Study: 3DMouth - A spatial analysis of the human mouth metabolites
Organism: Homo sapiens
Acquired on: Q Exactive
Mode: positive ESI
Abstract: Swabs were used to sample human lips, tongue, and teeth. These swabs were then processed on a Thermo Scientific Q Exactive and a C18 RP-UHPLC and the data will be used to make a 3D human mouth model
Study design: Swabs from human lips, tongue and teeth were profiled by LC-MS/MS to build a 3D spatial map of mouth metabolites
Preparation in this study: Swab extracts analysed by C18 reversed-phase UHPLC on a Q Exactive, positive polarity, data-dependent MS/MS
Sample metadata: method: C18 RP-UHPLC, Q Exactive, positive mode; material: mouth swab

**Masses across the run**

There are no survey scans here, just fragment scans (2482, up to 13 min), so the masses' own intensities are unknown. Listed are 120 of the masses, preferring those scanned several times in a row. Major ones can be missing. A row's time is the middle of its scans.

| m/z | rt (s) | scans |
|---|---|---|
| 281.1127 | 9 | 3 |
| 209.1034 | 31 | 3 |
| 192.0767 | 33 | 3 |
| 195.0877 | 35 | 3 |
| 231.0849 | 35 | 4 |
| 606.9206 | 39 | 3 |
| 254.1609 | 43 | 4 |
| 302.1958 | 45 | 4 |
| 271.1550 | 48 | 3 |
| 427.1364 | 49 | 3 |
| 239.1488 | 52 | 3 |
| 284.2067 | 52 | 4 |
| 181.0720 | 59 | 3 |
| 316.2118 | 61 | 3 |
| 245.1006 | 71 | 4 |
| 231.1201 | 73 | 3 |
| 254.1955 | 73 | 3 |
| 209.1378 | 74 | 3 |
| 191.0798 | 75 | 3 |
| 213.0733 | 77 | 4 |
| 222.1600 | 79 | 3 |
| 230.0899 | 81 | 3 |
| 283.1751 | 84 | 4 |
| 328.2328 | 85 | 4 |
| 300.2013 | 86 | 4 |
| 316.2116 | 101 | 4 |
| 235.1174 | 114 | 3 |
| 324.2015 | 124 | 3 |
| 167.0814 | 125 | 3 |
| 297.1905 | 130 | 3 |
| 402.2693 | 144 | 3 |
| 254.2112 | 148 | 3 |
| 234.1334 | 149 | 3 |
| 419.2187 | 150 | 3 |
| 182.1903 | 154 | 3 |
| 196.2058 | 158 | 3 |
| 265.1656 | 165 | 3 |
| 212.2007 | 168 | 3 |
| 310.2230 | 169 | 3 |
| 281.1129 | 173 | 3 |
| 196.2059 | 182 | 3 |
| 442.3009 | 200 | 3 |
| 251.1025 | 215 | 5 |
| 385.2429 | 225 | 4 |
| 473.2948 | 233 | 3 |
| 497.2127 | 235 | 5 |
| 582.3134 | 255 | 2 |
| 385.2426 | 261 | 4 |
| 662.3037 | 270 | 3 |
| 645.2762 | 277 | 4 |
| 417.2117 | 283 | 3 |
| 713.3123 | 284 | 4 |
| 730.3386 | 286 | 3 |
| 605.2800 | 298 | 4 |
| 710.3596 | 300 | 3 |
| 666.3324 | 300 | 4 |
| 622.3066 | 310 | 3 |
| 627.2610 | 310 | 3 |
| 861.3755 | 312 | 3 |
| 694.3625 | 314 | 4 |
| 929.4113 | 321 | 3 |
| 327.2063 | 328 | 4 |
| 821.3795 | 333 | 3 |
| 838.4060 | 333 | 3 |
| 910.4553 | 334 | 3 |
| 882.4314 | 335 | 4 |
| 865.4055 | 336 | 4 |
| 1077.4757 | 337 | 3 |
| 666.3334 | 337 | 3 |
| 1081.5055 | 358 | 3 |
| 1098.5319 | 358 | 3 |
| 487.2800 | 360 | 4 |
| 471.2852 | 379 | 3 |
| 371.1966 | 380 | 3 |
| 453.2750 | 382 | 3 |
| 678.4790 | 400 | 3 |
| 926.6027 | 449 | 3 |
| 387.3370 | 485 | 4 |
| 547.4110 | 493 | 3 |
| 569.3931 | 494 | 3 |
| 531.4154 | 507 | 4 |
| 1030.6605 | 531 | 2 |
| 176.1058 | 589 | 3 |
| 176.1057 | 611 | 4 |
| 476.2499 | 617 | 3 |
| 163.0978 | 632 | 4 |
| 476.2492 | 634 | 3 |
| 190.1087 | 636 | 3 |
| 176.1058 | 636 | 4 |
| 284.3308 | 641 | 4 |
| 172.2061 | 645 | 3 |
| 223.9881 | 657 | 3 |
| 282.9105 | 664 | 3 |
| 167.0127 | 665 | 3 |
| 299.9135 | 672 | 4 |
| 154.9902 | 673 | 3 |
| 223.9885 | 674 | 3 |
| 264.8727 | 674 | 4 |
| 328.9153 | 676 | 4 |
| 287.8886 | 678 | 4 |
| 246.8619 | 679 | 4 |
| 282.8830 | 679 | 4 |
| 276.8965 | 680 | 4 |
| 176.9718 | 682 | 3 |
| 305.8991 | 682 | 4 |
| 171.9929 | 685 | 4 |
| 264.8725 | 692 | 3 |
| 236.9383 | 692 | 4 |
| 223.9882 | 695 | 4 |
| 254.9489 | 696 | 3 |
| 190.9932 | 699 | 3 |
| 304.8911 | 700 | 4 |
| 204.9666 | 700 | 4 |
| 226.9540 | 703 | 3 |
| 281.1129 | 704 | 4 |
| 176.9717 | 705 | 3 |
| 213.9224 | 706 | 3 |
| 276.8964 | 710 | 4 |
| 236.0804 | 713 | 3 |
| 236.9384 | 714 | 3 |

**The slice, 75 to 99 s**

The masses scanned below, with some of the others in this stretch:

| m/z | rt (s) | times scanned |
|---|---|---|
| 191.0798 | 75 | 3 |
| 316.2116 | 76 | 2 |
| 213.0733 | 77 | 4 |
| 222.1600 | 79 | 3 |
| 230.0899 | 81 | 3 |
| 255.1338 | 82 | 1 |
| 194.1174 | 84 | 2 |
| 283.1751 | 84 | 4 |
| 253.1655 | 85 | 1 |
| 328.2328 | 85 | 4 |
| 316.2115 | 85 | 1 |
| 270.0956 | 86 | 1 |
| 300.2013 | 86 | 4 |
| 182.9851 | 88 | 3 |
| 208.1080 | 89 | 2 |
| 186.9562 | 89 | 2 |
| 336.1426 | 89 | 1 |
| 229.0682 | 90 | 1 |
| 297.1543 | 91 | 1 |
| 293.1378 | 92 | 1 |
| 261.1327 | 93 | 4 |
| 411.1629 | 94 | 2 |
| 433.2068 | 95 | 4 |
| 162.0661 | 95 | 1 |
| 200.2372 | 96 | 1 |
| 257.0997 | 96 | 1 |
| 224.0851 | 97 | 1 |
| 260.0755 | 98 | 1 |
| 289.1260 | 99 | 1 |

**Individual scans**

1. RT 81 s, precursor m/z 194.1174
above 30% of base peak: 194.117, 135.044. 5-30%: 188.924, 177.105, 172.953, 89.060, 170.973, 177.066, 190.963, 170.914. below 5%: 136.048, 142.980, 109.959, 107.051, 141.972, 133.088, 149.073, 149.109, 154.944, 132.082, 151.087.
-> Ion formula C11H16NO2+; adduct and structure open.

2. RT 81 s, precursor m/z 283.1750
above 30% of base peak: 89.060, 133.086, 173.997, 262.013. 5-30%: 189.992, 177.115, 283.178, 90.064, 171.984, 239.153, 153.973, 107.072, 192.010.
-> [M+H]+ of C12H26O7; best candidate, uncertain: Hexaethylene glycol, OCCOCCOCCOCCOCCOCCO. (p = 0.69). Likely class: Organooxygen compounds.
Assigned peaks: 89.060 C4H9O2+; 107.072 C4H11O3+; 283.178 C12H27O7+ (precursor)
Ranked candidates for C12H26O7 [M+H]+: Hexaethylene glycol, OCCOCCOCCOCCOCCOCCO (0.69); not listed (0.31)

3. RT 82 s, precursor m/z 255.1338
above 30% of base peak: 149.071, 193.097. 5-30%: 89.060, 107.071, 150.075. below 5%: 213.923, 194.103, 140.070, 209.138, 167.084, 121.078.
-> Tentatively Cc1ccc(NC(=O)OCCOCCO)cc1N or a related isomer (C12H18N2O4, [M+H]+). (p = 0.51). Likely class: Benzene and substituted derivatives.
Assigned peaks: 89.060 C4H9O2+; 107.071 C4H11O3+; 140.070 C7H10NO2+; 149.071 C8H9N2O+; 193.097 C10H13N2O2+
Ranked candidates for C12H18N2O4 [M+H]+: Cc1ccc(NC(=O)OCCOCCO)cc1N (0.39); Cc1ccc(N)cc1NC(=O)OCCOCCO (0.21); Cc1c(N)cccc1NC(=O)OCCOCCO (0.15); not listed (0.25)

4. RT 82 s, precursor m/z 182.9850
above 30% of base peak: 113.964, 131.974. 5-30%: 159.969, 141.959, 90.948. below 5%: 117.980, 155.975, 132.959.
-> Reads as inorganic or metal-containing ion. (p = 0.80)

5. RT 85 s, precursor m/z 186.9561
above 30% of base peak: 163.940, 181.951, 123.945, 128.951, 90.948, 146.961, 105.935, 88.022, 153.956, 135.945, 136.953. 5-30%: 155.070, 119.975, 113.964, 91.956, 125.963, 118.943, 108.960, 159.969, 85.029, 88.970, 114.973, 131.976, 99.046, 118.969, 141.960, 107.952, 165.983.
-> Reads as inorganic or metal-containing ion. (p = 0.80)

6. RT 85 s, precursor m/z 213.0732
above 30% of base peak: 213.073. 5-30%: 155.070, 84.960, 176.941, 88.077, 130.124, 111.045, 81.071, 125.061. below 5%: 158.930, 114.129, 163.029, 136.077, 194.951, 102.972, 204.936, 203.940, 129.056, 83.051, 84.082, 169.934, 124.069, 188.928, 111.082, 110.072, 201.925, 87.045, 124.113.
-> By mass alone: 87.045 C4H7O2+, 83.051 C5H7O+, 81.071 C6H9+.

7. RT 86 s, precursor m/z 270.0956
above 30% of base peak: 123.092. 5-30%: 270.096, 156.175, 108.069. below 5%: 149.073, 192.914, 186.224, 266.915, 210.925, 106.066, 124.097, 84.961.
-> By mass alone: 123.092 C7H11N2+.

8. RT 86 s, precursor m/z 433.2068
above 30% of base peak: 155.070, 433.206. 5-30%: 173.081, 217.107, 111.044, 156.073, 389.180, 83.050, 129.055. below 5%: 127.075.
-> [M+H]+ of C20H32O10; best candidate, uncertain: 1,4,7,14,17,20-hexaoxacyclohexacosane-8,13,21,26-tetrone, O=C1CCCCC(=O)OCCOCCOC(=O)CCCCC(=O)OCCOCCO1. (p = 0.67). Likely class: Carboxylic acids and derivatives.
Assigned peaks: 83.050 C5H7O+; 111.044 C6H7O2+; 127.075 C7H11O2+; 129.055 C6H9O3+; 217.107 C10H17O5+; 389.180 C18H29O9+; 433.206 C20H33O10+ (precursor)
Ranked candidates for C20H32O10 [M+H]+: 1,4,7,14,17,20-hexaoxacyclohexacosane-8,13,21,26-tetrone, O=C1CCCCC(=O)OCCOCCOC(=O)CCCCC(=O)OCCOCCO1 (0.67); not listed (0.33)

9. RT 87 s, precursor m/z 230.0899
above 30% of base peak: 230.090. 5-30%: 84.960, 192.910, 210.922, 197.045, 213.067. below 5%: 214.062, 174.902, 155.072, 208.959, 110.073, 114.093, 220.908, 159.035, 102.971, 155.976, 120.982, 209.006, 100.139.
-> Ion formula C10H13N3NaO2+; adduct and structure open. Another ion of the same compound would help confirm this.

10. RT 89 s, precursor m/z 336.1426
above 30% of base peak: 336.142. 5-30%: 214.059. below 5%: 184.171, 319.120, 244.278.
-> Best ion formula, uncertain: C16H19N5NaO2+. This scan alone may not settle the call. (p = 0.73).
Assigned peaks: 214.059 C9H9N3NaO2+; 336.142 C16H19N5NaO2+ (precursor)

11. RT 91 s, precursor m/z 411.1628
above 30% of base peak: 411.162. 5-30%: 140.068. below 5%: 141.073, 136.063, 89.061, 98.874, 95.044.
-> Ion formula C18H28NaO9+; adduct and structure open. Another ion of the same compound would help confirm this.

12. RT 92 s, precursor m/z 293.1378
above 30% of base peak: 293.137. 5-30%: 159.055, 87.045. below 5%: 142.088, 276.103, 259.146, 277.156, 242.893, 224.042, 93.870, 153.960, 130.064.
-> Best ion formula, uncertain: C15H18N4NaO+. Another ion of the same compound would help confirm this.

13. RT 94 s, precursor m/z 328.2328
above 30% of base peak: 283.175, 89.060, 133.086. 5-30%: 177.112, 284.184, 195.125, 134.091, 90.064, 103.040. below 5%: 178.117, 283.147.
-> [M+NH4]+ of C14H30O7; best candidate, uncertain: CCOCCOCCOCCOCCOCCOCCO. (p = 0.62). Likely class: Organooxygen compounds.
Assigned peaks: 89.060 C4H9O2+; 103.040 C4H7O3+; 177.112 C8H17O4+; 283.175 C12H27O7+
Ranked candidates for C14H30O7 [M+NH4]+: CCOCCOCCOCCOCCOCCOCCO (0.62); not listed (0.38)

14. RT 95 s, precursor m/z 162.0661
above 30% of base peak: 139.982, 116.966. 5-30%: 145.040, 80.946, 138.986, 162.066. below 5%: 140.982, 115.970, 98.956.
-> Best ion formula, uncertain: C8H8N3O+. Some main peaks are unassigned, so the spectrum may be mixed.

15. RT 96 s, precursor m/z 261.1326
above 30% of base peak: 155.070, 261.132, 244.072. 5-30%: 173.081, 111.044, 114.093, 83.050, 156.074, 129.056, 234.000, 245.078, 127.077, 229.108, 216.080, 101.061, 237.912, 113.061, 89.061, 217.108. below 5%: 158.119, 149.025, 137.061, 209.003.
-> Best ion formula, uncertain: C12H21O6+. (p = 0.60).
Assigned peaks: 83.050 C5H7O+; 89.061 C4H9O2+; 101.061 C5H9O2+; 111.044 C6H7O2+; 113.061 C6H9O2+; 127.077 C7H11O2+; 129.056 C6H9O3+; 217.108 C10H17O5+; 229.108 C11H17O5+; 261.132 C12H21O6+ (precursor)
Ranked candidates for C12H20O6 [M+H]+: 1,4,7,10-tetraoxacyclohexadecane-11,16-dione, O=C1CCCCC(=O)OCCOCCOCCO1 (0.48); not listed (0.52)

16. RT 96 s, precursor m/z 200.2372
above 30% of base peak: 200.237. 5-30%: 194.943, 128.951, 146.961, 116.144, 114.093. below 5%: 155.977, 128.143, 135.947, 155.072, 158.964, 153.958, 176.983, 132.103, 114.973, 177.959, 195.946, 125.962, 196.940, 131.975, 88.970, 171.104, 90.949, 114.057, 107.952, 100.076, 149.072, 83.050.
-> Best ion formula, uncertain: C13H30N+. This scan alone may not settle the call.

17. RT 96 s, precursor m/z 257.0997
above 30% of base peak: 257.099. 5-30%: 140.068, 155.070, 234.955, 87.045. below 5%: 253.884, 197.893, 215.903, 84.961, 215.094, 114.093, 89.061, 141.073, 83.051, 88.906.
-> Ion formula C10H18NaO6+; adduct and structure open. Another ion of the same compound would help confirm this.

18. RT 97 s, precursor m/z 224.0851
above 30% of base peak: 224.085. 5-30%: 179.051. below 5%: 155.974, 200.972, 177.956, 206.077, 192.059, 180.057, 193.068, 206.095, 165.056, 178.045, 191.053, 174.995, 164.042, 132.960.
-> Reads as calcium adduct ion (CaC8H21O2Cl+). (p = 0.52)

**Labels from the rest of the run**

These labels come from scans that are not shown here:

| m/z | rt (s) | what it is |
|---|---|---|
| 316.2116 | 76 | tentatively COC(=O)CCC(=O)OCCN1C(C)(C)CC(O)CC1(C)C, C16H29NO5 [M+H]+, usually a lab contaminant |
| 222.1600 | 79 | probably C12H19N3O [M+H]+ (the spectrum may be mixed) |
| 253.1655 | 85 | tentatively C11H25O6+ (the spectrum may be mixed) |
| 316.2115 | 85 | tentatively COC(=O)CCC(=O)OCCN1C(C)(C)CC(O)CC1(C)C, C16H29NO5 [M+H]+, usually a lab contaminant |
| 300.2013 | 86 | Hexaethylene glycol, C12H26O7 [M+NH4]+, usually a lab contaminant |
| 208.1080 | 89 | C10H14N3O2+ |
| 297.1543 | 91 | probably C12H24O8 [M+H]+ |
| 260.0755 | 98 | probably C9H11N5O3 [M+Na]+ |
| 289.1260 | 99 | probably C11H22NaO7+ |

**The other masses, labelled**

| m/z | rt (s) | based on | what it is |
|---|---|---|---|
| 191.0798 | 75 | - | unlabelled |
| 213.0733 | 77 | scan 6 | unlabelled |
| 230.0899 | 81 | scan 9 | probably C10H13N3NaO2+ |
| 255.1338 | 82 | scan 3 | tentatively Cc1ccc(NC(=O)OCCOCCO)cc1N or an isomer, C12H18N2O4 [M+H]+ |
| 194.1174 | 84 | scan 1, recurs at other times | probably C11H16NO2+ (perhaps background, or a peak's tail) |
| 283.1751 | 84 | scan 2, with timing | probably [M+H]+ of the molecule that gives 300.2013 (Hexaethylene glycol), usually a lab contaminant |
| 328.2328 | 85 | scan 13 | tentatively CCOCCOCCOCCOCCOCCOCCO, C14H30O7 [M+NH4]+, usually a lab contaminant |
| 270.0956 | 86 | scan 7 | unlabelled |
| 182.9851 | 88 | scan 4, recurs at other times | probably an inorganic or metal-containing ion (perhaps background, or a peak's tail) |
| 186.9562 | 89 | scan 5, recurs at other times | probably an inorganic or metal-containing ion (perhaps background, or a peak's tail) |
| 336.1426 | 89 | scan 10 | tentatively C16H19N5NaO2+ |
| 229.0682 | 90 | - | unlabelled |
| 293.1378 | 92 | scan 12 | tentatively C15H18N4NaO+ |
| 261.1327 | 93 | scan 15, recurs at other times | tentatively C12H21O6+ (perhaps background, or a peak's tail) |
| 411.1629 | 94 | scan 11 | probably C18H28NaO9+ |
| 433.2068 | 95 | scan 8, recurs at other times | tentatively 1,4,7,14,17,20-hexaoxacyclohexacosane-8,13,21,26-tetrone, C20H32O10 [M+H]+, usually a lab contaminant (perhaps background, or a peak's tail) |
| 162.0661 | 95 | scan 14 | tentatively C8H8N3O+ (the spectrum may be mixed) |
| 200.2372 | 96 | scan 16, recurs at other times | tentatively C13H30N+ (perhaps background, or a peak's tail) |
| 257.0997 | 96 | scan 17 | probably C10H18NaO6+ |
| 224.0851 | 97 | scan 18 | probably a calcium adduct ion |

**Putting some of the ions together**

- At 86 s, 2 masses probably come from one molecule, Hexaethylene glycol (C12H26O7), usually a lab contaminant: 300.2013 [M+NH4]+ and 283.1751 [M+H]+.